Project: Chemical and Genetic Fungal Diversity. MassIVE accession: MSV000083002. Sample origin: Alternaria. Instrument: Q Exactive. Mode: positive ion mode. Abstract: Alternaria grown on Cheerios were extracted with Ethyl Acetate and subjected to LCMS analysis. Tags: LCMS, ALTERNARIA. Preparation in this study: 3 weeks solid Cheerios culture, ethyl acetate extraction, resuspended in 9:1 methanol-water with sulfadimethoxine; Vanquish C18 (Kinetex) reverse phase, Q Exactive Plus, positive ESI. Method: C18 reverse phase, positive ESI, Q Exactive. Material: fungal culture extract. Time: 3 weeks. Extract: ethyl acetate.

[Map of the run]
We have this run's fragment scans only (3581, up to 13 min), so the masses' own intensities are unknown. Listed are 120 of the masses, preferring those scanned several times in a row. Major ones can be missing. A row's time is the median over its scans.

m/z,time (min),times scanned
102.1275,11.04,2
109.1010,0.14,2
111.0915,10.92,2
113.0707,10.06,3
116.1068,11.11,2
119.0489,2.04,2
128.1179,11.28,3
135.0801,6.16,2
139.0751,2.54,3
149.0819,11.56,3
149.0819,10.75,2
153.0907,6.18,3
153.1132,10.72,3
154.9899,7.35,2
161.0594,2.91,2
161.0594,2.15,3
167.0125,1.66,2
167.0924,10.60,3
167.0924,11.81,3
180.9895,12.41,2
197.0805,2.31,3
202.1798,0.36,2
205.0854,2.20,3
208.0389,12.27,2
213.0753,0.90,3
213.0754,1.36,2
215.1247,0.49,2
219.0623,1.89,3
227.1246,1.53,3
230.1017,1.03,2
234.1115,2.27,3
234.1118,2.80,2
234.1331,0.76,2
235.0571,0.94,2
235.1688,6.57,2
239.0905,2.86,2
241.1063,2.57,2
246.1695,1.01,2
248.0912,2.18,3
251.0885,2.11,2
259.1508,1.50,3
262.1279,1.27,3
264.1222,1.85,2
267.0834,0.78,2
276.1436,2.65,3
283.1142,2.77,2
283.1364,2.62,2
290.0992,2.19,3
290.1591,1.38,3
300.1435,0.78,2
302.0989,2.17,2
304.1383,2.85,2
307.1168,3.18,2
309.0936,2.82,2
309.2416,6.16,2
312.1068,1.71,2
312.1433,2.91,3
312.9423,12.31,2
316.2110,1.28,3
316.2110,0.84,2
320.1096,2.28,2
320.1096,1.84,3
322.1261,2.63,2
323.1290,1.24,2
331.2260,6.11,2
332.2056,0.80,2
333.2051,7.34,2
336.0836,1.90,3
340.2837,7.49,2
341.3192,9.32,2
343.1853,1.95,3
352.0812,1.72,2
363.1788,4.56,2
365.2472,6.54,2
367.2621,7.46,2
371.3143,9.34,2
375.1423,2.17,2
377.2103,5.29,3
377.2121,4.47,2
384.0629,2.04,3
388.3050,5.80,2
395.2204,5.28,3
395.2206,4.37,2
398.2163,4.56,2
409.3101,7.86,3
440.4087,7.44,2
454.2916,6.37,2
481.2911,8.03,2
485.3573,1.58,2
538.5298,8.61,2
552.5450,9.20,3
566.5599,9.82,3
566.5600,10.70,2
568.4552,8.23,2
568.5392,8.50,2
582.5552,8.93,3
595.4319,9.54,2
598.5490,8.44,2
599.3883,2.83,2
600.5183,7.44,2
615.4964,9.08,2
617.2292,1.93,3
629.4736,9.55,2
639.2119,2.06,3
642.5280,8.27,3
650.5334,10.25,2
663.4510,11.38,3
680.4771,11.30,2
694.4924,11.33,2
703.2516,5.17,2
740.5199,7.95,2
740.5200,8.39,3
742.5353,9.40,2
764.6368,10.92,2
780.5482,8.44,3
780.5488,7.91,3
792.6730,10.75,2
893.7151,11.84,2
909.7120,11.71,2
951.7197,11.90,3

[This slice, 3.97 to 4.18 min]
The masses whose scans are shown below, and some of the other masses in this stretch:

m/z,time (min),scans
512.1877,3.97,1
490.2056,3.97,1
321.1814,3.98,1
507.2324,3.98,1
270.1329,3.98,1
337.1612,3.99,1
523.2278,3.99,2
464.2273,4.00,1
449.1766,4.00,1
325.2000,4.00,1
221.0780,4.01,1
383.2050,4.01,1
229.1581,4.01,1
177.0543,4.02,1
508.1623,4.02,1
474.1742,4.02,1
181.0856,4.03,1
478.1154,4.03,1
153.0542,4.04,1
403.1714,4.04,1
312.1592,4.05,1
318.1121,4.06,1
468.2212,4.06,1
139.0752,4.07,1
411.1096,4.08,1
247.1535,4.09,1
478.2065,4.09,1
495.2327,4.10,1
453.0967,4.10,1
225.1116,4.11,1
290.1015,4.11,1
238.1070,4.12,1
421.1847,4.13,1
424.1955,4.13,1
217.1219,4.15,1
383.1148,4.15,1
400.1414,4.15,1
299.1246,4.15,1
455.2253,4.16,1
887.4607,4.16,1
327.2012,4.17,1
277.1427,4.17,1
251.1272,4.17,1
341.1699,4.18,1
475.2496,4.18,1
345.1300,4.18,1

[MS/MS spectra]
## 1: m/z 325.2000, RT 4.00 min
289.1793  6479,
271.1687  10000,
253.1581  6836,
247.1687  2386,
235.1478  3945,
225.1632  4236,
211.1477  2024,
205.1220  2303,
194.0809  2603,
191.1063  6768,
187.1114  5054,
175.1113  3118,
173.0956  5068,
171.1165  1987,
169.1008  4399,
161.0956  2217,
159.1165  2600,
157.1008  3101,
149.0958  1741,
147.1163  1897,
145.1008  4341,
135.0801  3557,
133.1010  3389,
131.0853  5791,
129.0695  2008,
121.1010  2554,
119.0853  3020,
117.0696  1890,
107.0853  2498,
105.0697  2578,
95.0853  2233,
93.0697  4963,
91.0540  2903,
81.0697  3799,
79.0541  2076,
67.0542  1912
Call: Ion C18H29O5+, likely [M+H]+ of C18H28O5; structure open.
Annotated peaks: 289.1793 C18H25O3+ (loss of 2 H2O); 271.1687 C18H23O2+ (loss of 3 H2O); 253.1581 C18H21O+; 247.1687 C16H23O2+ (loss of C2H6O3); 235.1478 C18H19+; 225.1632 C17H21+; 211.1477 C16H19+; 205.1220 C13H17O2+; 191.1063 C12H15O2+; 175.1113 C12H15O+; 173.0956 C12H13O+; 171.1165 C13H15+; 169.1008 C13H13+; 161.0956 C11H13O+; 159.1165 C12H15+; 157.1008 C12H13+; 149.0958 C10H13O+; 147.1163 C11H15+; 145.1008 C11H13+; 135.0801 C9H11O+; 133.1010 C10H13+; 131.0853 C10H11+; 129.0695 C10H9+; 119.0853 C9H11+; 117.0696 C9H9+; 107.0853 C8H11+; 105.0697 C8H9+; 95.0853 C7H11+; 93.0697 C7H9+; 91.0540 C7H7+; 81.0697 C6H9+; 79.0541 C6H7+; 67.0542 C5H7+

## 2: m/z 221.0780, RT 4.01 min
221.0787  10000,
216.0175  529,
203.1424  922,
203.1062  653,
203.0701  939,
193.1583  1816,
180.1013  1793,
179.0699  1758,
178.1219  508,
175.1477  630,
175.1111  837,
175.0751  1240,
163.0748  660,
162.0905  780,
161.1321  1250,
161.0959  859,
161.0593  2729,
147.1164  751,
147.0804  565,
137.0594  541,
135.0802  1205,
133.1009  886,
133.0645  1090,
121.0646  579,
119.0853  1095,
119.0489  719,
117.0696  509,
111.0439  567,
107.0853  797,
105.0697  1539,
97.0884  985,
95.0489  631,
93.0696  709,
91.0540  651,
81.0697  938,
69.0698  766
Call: The ion is C10H14NaO4+. Another ion of the same compound would help confirm this.
Annotated peaks: 221.0787 C10H14NaO4+ precursor; 179.0699 C10H11O3+; 163.0748 C10H11O2+; 161.0593 C10H9O2+; 147.0804 C10H11O+; 137.0594 C8H9O2+ (loss of C2H5NaO2); 135.0802 C9H11O+ (loss of CH3NaO3); 133.0645 C9H9O+; 121.0646 C8H9O+; 119.0853 C9H11+; 119.0489 C8H7O+; 117.0696 C9H9+; 111.0439 C6H7O2+; 107.0853 C8H11+; 105.0697 C8H9+; 95.0489 C6H7O+; 93.0696 C7H9+; 91.0540 C7H7+; 81.0697 C6H9+; 69.0698 C5H9+

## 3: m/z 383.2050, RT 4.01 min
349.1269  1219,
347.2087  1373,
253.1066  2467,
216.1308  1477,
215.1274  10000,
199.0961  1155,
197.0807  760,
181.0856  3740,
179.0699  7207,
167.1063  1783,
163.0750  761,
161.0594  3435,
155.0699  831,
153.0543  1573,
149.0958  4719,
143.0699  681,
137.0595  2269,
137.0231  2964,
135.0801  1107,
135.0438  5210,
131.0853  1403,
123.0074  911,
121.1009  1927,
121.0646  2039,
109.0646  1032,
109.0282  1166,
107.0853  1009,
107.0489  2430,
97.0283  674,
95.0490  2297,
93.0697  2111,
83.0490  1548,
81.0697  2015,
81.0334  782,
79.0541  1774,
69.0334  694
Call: Best ion formula, uncertain: C20H31O7+.
Annotated peaks: 253.1066 C13H17O5+; 215.1274 C11H19O4+; 199.0961 C10H15O4+; 197.0807 C10H13O4+; 181.0856 C10H13O3+; 179.0699 C10H11O3+; 167.1063 C10H15O2+; 163.0750 C10H11O2+; 161.0594 C10H9O2+; 155.0699 C8H11O3+; 153.0543 C8H9O3+; 149.0958 C10H13O+; 143.0699 C7H11O3+; 137.0595 C8H9O2+; 137.0231 C7H5O3+; 135.0801 C9H11O+; 135.0438 C8H7O2+; 131.0853 C10H11+; 121.0646 C8H9O+; 109.0646 C7H9O+; 109.0282 C6H5O2+; 107.0853 C8H11+; 107.0489 C7H7O+; 97.0283 C5H5O2+; 95.0490 C6H7O+; 93.0697 C7H9+; 83.0490 C5H7O+; 81.0697 C6H9+; 81.0334 C5H5O+; 79.0541 C6H7+; 69.0334 C4H5O+

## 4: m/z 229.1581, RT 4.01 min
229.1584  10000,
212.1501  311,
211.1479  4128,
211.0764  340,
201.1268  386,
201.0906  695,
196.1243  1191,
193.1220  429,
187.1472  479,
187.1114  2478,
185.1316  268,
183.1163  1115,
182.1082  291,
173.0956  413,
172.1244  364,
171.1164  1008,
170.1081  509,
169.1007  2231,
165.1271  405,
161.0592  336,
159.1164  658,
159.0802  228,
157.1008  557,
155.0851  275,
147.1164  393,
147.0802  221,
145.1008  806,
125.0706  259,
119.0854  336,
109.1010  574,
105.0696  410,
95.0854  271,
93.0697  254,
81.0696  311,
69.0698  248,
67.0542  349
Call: The ion is C16H21O+.
Annotated peaks: 229.1584 C16H21O+ precursor; 211.1479 C16H19+ (loss of H2O); 201.1268 C14H17O+ (loss of C2H4); 196.1243 C15H16+•; 187.1472 C14H19+ (loss of C2H2O); 187.1114 C13H15O+ (loss of C3H6); 185.1316 C14H17+ (loss of C2H4O); 183.1163 C14H15+ (loss of C2H6O); 173.0956 C12H13O+ (loss of C4H8); 171.1164 C13H15+ (loss of C3H6O); 170.1081 C13H14+•; 169.1007 C13H13+ (loss of C3H8O); 165.1271 C11H17O+ (loss of C5H4); 159.1164 C12H15+ (loss of C4H6O); 159.0802 C11H11O+ (loss of C5H10); 157.1008 C12H13+ (loss of C4H8O); 155.0851 C12H11+ (loss of C4H10O); 147.1164 C11H15+ (loss of C5H6O); 147.0802 C10H11O+ (loss of C6H10); 145.1008 C11H13+ (loss of C5H8O); 119.0854 C9H11+; 109.1010 C8H13+; 105.0696 C8H9+; 95.0854 C7H11+; 93.0697 C7H9+; 81.0696 C6H9+; 69.0698 C5H9+; 67.0542 C5H7+

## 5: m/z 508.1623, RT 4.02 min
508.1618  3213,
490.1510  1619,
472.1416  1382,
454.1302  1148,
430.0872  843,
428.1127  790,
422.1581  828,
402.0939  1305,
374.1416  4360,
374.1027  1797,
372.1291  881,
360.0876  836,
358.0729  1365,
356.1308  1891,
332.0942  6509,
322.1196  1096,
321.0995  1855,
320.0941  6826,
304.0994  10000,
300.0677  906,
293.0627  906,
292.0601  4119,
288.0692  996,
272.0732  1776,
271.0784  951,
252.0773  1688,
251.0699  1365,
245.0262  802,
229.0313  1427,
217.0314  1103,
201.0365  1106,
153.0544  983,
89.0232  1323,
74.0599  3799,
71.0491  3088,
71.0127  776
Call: Neutral losses: H2O to 490.1510, 2 H2O to 472.1416, 3 H2O to 454.1302. Candidate ion formulas, none certain: C24H30NO9S+, score 0.88. Assuming C24H30NO9S+: assigned ions: 490.1510 C24H28NO8S+, 472.1416 C24H26NO7S+, 454.1302 C24H24NO6S+, 422.1581 C24H24NO6+, 374.1416 C20H24NO4S+, 372.1291 C16H22NO9+, 358.0729 C18H16NO5S+, 356.1308 C20H22NO3S+, 332.0942 C17H18NO4S+, 320.0941 C16H18NO4S+, 304.0994 C16H18NO3S+, 300.0677 C16H14NO3S+, 288.0692 C15H14NO3S+, 272.0732 C15H14NO2S+, 271.0784 C16H15O2S+, 251.0699 C16H11O3+, 245.0262 C13H9O3S+, 229.0313 C13H9O2S+, 217.0314 C12H9O2S+, 201.0365 C12H9OS+, 153.0544 C8H9O3+, 89.0232 C3H5O3+, 74.0599 C3H8NO+, 71.0491 C4H7O+, 71.0127 C3H3O2+.

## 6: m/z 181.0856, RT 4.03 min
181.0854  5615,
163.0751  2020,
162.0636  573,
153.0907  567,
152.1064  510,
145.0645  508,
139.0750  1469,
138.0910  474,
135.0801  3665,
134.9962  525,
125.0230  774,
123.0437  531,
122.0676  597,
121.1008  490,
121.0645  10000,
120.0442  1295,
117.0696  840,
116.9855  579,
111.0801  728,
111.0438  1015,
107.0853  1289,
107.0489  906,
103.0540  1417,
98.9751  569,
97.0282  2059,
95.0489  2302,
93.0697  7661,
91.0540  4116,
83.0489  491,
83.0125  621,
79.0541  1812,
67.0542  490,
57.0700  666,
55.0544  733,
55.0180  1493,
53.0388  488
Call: The ion is C10H13O3+.
Annotated peaks: 181.0854 C10H13O3+ precursor; 163.0751 C10H11O2+ (loss of H2O); 153.0907 C9H13O2+ (loss of CO); 145.0645 C10H9O+ (loss of 2 H2O); 139.0750 C8H11O2+ (loss of C2H2O); 135.0801 C9H11O+ (loss of CH2O2); 125.0230 C6H5O3+ (loss of C4H8); 123.0437 C7H7O2+ (loss of C3H6O); 121.0645 C8H9O+ (loss of C2H4O2); 117.0696 C9H9+ (loss of CH2O2 + H2O); 111.0801 C7H11O+ (loss of C3H2O2); 111.0438 C6H7O2+ (loss of C4H6O); 107.0853 C8H11+ (loss of C2H2O3); 107.0489 C7H7O+ (loss of C3H6O2); 103.0540 C8H7+ (loss of C2H6O3); 97.0282 C5H5O2+ (loss of C5H8O); 95.0489 C6H7O+ (loss of C4H6O2); 93.0697 C7H9+ (loss of C3H4O3); 91.0540 C7H7+ (loss of C3H6O3); 83.0489 C5H7O+ (loss of C5H6O2); 83.0125 C4H3O2+ (loss of C6H10O); 79.0541 C6H7+; 67.0542 C5H7+; 57.0700 C4H9+; 55.0544 C4H7+; 55.0180 C3H3O+; 53.0388 C4H5+

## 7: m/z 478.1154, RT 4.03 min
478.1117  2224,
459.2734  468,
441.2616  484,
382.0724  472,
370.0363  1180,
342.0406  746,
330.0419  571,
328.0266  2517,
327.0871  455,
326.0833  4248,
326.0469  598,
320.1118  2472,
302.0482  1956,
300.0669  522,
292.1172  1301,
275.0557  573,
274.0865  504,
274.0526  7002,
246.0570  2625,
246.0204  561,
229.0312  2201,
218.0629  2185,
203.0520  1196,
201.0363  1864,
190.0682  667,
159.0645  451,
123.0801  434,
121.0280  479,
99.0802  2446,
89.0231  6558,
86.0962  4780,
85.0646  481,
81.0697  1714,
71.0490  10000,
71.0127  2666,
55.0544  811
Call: Candidate ion formulas, none certain: C22H24NO9S+, score 0.85. Assuming C22H24NO9S+: fragments: 382.0724 C20H16NO5S+, 330.0419 C16H12NO5S+, 328.0266 C16H10NO5S+, 326.0833 C18H16NO3S+, 326.0469 C17H12NO4S+, 320.1118 C16H18NO6+, 302.0482 C15H12NO4S+, 292.1172 C15H18NO5+, 274.0526 C14H12NO3S+, 246.0570 C13H12NO2S+, 229.0312 C13H9O2S+, 218.0629 C12H12NOS+, 203.0520 C12H11OS+, 201.0363 C12H9OS+, 190.0682 C11H12NS+, 159.0645 C7H11O4+, 123.0801 C8H11O+, 121.0280 C7H5O2+, 99.0802 C6H11O+, 89.0231 C3H5O3+, 86.0962 C5H12N+, 85.0646 C5H9O+, 81.0697 C6H9+, 71.0490 C4H7O+, 71.0127 C3H3O2+, 55.0544 C4H7+.

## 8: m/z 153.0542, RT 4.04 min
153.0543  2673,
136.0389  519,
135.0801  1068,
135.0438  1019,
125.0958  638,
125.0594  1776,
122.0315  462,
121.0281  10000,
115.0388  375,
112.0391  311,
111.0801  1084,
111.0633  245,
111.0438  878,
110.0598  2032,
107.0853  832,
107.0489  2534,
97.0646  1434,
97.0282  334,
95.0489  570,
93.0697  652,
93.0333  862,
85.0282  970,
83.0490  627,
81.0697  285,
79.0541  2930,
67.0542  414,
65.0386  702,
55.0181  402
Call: The ion is C8H9O3+.
Annotated peaks: 153.0543 C8H9O3+ precursor; 135.0438 C8H7O2+ (loss of H2O); 125.0594 C7H9O2+ (loss of CO); 121.0281 C7H5O2+ (loss of CH4O); 111.0438 C6H7O2+ (loss of C2H2O); 107.0489 C7H7O+ (loss of CH2O2); 97.0646 C6H9O+ (loss of C2O2); 95.0489 C6H7O+ (loss of C2H2O2); 93.0333 C6H5O+ (loss of C2H4O2); 85.0282 C4H5O2+ (loss of C4H4O); 83.0490 C5H7O+ (loss of C3H2O2); 79.0541 C6H7+ (loss of C2H2O3); 67.0542 C5H7+ (loss of C3H2O3); 65.0386 C5H5+ (loss of C3H4O3); 55.0181 C3H3O+ (loss of C5H6O2)

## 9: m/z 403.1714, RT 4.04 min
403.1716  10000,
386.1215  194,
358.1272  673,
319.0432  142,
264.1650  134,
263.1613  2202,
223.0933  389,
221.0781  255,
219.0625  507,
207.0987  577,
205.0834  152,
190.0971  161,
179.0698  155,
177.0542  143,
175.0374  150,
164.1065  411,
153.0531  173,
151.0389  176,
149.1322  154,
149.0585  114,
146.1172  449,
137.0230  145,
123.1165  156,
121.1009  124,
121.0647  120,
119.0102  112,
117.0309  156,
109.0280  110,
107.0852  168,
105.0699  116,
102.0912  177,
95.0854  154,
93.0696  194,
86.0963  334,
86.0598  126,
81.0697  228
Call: Fragments with one fitting formula: 164.1065 C10H14NO+, 149.1322 C11H17+, 146.1172 C7H16NO2+, 123.1165 C9H15+, 121.0647 C8H9O+, 107.0852 C8H11+, 105.0699 C8H9+, 102.0912 C5H12NO+, 95.0854 C7H11+, 93.0696 C7H9+, 86.0963 C5H12N+, 86.0598 C4H8NO+, 81.0697 C6H9+. Possible markers: 86.0963 (leucine or isoleucine immonium).

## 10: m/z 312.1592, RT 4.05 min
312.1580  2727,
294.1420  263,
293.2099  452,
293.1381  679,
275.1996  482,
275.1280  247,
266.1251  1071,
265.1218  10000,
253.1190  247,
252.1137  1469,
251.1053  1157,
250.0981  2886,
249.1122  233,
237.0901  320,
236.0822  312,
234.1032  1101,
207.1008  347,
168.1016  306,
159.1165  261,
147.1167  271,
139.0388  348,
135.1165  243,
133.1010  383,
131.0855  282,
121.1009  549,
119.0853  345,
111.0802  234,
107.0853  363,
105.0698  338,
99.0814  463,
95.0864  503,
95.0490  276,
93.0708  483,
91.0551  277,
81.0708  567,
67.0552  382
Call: The ion is C19H22NO3+.
Annotated peaks: 312.1580 C19H22NO3+ precursor; 265.1218 C18H17O2+ (loss of CH5NO); 252.1137 C17H16O2+•; 251.1053 C17H15O2+ (loss of C2H7NO); 250.0981 C17H14O2+•; 234.1032 C17H14O+•

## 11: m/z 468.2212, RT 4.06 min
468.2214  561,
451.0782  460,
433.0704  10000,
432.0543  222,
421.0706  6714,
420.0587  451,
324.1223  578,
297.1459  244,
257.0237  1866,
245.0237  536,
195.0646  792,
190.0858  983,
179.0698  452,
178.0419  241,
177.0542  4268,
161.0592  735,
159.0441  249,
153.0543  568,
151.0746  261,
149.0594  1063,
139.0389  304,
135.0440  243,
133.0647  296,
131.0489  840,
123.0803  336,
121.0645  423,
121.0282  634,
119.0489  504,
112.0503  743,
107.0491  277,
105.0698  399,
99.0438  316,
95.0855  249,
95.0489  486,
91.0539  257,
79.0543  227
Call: Best ion formula, uncertain: C23H34NO9+. This scan alone may not settle the call. Much of the strong signal is not assigned to this ion.

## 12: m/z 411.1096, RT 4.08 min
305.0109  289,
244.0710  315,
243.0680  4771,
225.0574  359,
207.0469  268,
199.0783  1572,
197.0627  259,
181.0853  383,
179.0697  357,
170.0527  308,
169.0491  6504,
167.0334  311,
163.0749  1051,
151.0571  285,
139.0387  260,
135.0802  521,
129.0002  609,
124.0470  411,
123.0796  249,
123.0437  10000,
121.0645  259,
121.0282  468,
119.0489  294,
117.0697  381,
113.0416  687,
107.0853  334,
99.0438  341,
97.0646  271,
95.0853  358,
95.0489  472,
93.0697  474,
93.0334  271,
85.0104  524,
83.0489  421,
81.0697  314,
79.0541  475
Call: Ion C19H23O8S+, likely [M+H]+ of C19H22O8S; structure open.
Annotated peaks: 243.0680 C11H15O4S+; 199.0783 C10H15O2S+; 169.0491 C8H9O4+; 163.0749 C10H11O2+; 135.0802 C9H11O+; 129.0002 C5H5O2S+; 123.0437 C7H7O2+; 121.0282 C7H5O2+; 113.0416 C6H9S+; 95.0489 C6H7O+; 93.0697 C7H9+; 85.0104 C4H5S+; 83.0489 C5H7O+; 79.0541 C6H7+
Candidates for C19H22O8S [M+H]+, with the chance of each: Cyclothiocurvularin A, CC1CCCC2SCC(O)(C(=O)O)C2C(=O)c2c(O)cc(O)cc2CC(=O)O1, p=0.31; none of these, p=0.69

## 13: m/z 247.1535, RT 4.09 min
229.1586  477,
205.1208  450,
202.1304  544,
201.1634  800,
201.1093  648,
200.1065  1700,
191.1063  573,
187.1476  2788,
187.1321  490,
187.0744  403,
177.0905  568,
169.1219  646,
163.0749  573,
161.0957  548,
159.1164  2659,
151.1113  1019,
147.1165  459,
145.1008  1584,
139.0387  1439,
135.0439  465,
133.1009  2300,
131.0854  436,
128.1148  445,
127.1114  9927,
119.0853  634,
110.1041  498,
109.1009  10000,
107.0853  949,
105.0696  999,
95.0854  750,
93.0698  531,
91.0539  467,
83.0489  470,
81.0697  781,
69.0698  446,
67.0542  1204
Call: Best ion formula, uncertain: C12H23O5+.
Annotated peaks: 187.1321 C10H19O3+ (loss of C2H4O2); 177.0905 C11H13O2+; 169.1219 C10H17O2+ (loss of C2H6O3); 163.0749 C10H11O2+; 161.0957 C11H13O+; 151.1113 C10H15O+; 147.1165 C11H15+; 145.1008 C11H13+; 135.0439 C8H7O2+; 133.1009 C10H13+; 131.0854 C10H11+; 127.1114 C8H15O+; 119.0853 C9H11+; 109.1009 C8H13+; 107.0853 C8H11+; 105.0696 C8H9+; 95.0854 C7H11+; 93.0698 C7H9+; 91.0539 C7H7+; 83.0489 C5H7O+; 81.0697 C6H9+; 69.0698 C5H9+; 67.0542 C5H7+

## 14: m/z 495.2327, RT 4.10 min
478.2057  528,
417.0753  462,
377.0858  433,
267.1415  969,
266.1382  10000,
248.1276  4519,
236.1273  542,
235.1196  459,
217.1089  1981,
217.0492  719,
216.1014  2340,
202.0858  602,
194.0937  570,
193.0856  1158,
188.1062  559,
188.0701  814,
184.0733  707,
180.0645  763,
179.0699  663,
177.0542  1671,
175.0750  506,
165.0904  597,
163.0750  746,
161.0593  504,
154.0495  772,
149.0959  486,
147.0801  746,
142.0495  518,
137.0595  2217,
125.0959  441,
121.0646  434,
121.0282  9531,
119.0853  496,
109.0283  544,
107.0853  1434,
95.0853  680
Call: Candidate ion formulas, none certain: C24H35N2O9+, score 0.79; C25H39N2O4S2+, score 0.19. Assuming C24H35N2O9+: peaks explained: 478.2057 C24H32NO9+, 266.1382 C14H20NO4+, 248.1276 C14H18NO3+, 236.1273 C13H18NO3+, 217.0492 C12H9O4+, 216.1014 C13H14NO2+, 202.0858 C12H12NO2+, 193.0856 C11H13O3+, 188.1062 C12H14NO+, 188.0701 C11H10NO2+, 180.0645 C9H10NO3+, 179.0699 C10H11O3+, 177.0542 C10H9O3+, 175.0750 C11H11O2+, 165.0904 C10H13O2+, 163.0750 C10H11O2+, 161.0593 C10H9O2+, 154.0495 C7H8NO3+, 149.0959 C10H13O+, 147.0801 C10H11O+, 142.0495 C6H8NO3+, 137.0595 C8H9O2+, 125.0959 C8H13O+, 121.0646 C8H9O+, 121.0282 C7H5O2+, 119.0853 C9H11+, 109.0283 C6H5O2+, 107.0853 C8H11+, 95.0853 C7H11+.

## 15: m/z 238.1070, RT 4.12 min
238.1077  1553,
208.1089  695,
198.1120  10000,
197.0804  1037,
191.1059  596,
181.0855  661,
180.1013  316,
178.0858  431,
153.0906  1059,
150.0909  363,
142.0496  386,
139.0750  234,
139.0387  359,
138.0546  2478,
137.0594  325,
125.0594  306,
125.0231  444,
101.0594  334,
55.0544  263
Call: The ion is C12H16NO4+.
Annotated peaks: 238.1077 C12H16NO4+ precursor; 197.0804 C10H13O4+ (loss of C2H3N); 181.0855 C10H13O3+ (loss of C2H3NO); 178.0858 C10H12NO2+ (loss of C2H4O2); 153.0906 C9H13O2+ (loss of C3H3NO2); 138.0546 C7H8NO2+; 125.0231 C6H5O3+

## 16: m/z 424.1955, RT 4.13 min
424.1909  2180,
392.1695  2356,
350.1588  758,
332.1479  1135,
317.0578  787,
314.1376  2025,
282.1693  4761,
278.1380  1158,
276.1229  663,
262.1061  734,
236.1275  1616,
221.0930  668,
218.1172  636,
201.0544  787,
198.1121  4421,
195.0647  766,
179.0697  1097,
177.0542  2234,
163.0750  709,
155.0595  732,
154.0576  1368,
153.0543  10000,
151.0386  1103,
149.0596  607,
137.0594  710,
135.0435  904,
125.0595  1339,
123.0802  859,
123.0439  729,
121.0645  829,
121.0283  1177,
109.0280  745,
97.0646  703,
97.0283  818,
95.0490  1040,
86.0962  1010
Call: Ion C21H30NO8+, likely [M+H]+ of C21H29NO8; structure open.
Annotated peaks: 424.1909 C21H30NO8+ precursor; 392.1695 C20H26NO7+ (loss of CH4O); 350.1588 C18H24NO6+ (loss of C3H6O2); 332.1479 C18H22NO5+ (loss of C3H8O3); 314.1376 C18H20NO4+; 282.1693 C15H24NO4+; 278.1380 C15H20NO4+; 276.1229 C15H18NO4+; 262.1061 C14H16NO4+; 236.1275 C13H18NO3+; 218.1172 C13H16NO2+; 201.0544 C12H9O3+; 198.1121 C10H16NO3+; 195.0647 C10H11O4+; 179.0697 C10H11O3+; 177.0542 C10H9O3+; 163.0750 C10H11O2+; 153.0543 C8H9O3+; 151.0386 C8H7O3+; 149.0596 C9H9O2+; 137.0594 C8H9O2+; 135.0435 C8H7O2+; 125.0595 C7H9O2+; 123.0802 C8H11O+; 123.0439 C7H7O2+; 121.0645 C8H9O+; 121.0283 C7H5O2+; 109.0280 C6H5O2+; 97.0646 C6H9O+; 97.0283 C5H5O2+; 95.0490 C6H7O+; 86.0962 C5H12N+

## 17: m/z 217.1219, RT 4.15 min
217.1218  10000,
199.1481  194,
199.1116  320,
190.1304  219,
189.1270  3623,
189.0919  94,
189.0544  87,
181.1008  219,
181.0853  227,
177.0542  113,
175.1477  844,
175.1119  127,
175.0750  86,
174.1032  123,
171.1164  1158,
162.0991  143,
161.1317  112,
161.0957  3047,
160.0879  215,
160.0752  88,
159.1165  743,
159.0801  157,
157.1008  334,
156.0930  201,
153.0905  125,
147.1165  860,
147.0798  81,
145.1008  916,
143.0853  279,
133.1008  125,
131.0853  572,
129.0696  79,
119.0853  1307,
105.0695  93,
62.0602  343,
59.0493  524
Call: The ion is C14H17O2+.
Annotated peaks: 217.1218 C14H17O2+ precursor; 199.1116 C14H15O+ (loss of H2O); 189.1270 C13H17O+ (loss of CO); 181.1008 C14H13+ (loss of 2 H2O); 171.1164 C13H15+ (loss of CH2O2); 161.0957 C11H13O+ (loss of C3H4O); 159.1165 C12H15+ (loss of C2H2O2); 159.0801 C11H11O+ (loss of C3H6O); 157.1008 C12H13+ (loss of C2H4O2); 147.1165 C11H15+ (loss of C3H2O2); 145.1008 C11H13+ (loss of C3H4O2); 143.0853 C11H11+ (loss of C3H6O2); 131.0853 C10H11+ (loss of C4H6O2); 119.0853 C9H11+ (loss of C5H6O2); 59.0493 C3H7O+

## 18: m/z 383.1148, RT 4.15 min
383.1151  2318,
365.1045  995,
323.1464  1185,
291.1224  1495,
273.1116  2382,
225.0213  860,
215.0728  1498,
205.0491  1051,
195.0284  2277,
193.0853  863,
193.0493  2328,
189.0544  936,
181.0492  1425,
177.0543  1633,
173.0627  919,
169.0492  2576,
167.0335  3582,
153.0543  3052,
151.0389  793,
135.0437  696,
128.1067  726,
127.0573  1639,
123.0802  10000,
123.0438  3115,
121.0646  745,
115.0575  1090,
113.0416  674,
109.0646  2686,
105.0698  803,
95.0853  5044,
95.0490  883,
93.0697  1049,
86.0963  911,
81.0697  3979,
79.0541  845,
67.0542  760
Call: The ion is C18H23O7S+.
Annotated peaks: 383.1151 C18H23O7S+ precursor; 365.1045 C18H21O6S+ (loss of H2O); 291.1224 C16H19O5+ (loss of C2H4O2S); 273.1116 C16H17O4+; 225.0213 C10H9O4S+; 215.0728 C10H15O3S+; 205.0491 C11H9O4+; 195.0284 C9H7O5+; 193.0853 C11H13O3+; 193.0493 C10H9O4+; 189.0544 C11H9O3+; 181.0492 C9H9O4+; 177.0543 C10H9O3+; 173.0627 C8H13O2S+; 169.0492 C8H9O4+; 167.0335 C8H7O4+; 153.0543 C8H9O3+; 151.0389 C8H7O3+; 135.0437 C8H7O2+; 127.0573 C7H11S+; 123.0802 C8H11O+; 123.0438 C7H7O2+; 121.0646 C8H9O+; 115.0575 C6H11S+; 113.0416 C6H9S+; 109.0646 C7H9O+; 105.0698 C8H9+; 95.0853 C7H11+; 95.0490 C6H7O+; 93.0697 C7H9+; 81.0697 C6H9+; 79.0541 C6H7+; 67.0542 C5H7+

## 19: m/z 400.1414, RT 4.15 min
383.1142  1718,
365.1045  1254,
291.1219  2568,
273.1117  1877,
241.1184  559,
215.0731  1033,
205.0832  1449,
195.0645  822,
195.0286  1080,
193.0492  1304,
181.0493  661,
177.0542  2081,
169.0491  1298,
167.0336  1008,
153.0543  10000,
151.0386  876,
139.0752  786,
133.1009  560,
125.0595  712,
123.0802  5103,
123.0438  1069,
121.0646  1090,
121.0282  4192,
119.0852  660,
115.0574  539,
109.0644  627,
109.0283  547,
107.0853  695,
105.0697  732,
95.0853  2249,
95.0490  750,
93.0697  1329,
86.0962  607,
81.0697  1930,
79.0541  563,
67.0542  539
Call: Best ion formula, uncertain: C18H26NO7S+.
Annotated peaks: 383.1142 C18H23O7S+ (loss of NH3); 365.1045 C18H21O6S+ (loss of H2O + NH3); 291.1219 C16H19O5+; 273.1117 C16H17O4+; 215.0731 C10H15O3S+; 195.0645 C10H11O4+; 195.0286 C9H7O5+; 193.0492 C10H9O4+; 181.0493 C9H9O4+; 177.0542 C10H9O3+; 169.0491 C8H9O4+; 167.0336 C8H7O4+; 153.0543 C8H9O3+; 151.0386 C8H7O3+; 139.0752 C8H11O2+; 133.1009 C10H13+; 125.0595 C7H9O2+; 123.0802 C8H11O+; 123.0438 C7H7O2+; 121.0646 C8H9O+; 121.0282 C7H5O2+; 119.0852 C9H11+; 115.0574 C6H11S+; 109.0644 C7H9O+; 109.0283 C6H5O2+; 107.0853 C8H11+; 105.0697 C8H9+; 95.0853 C7H11+; 95.0490 C6H7O+; 93.0697 C7H9+; 86.0962 C5H12N+; 81.0697 C6H9+; 79.0541 C6H7+; 67.0542 C5H7+

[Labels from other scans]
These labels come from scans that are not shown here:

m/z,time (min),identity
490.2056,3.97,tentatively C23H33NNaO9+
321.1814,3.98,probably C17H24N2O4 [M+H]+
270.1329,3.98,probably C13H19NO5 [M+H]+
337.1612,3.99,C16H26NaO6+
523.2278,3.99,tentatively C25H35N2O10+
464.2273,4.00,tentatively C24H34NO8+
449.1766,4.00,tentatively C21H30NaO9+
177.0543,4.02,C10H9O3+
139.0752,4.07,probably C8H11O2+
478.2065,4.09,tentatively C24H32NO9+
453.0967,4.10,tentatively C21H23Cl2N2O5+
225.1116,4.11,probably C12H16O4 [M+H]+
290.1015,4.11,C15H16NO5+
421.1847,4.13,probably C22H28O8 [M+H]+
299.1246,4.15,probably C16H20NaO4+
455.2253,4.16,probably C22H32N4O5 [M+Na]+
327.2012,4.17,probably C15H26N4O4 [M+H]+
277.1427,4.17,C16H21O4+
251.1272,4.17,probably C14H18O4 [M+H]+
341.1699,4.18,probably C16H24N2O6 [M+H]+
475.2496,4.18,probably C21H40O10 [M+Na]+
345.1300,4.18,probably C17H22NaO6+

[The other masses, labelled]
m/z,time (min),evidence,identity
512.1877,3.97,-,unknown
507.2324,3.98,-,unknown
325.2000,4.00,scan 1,probably C18H28O5 [M+H]+
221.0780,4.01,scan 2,probably C10H14NaO4+
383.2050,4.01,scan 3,tentatively C20H31O7+
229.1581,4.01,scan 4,C16H21O+
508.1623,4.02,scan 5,unknown
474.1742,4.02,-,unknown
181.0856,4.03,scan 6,C10H13O3+
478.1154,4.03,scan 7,unknown
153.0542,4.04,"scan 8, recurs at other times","C8H9O3+ (perhaps background, or a peak's tail)"
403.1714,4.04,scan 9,unknown
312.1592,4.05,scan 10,C19H22NO3+
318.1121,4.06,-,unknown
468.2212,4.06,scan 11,tentatively C23H34NO9+ (the spectrum may be mixed)
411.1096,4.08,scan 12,probably C19H22O8S [M+H]+
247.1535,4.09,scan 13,tentatively C12H23O5+
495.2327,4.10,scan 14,unknown
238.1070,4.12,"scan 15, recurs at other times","C12H16NO4+ (perhaps background, or a peak's tail)"
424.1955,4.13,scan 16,probably C21H29NO8 [M+H]+
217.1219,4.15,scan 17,C14H17O2+
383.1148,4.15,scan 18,C18H23O7S+
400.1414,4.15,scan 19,tentatively C18H26NO7S+
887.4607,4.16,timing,probably [2M+Na]+ of the molecule that gives 455.2253 (C22H32N4O5)

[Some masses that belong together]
- At 4.16 min, 2 masses probably come from one molecule, C22H32N4O5: 455.2253 [M+Na]+ and 887.4607 [2M+Na]+.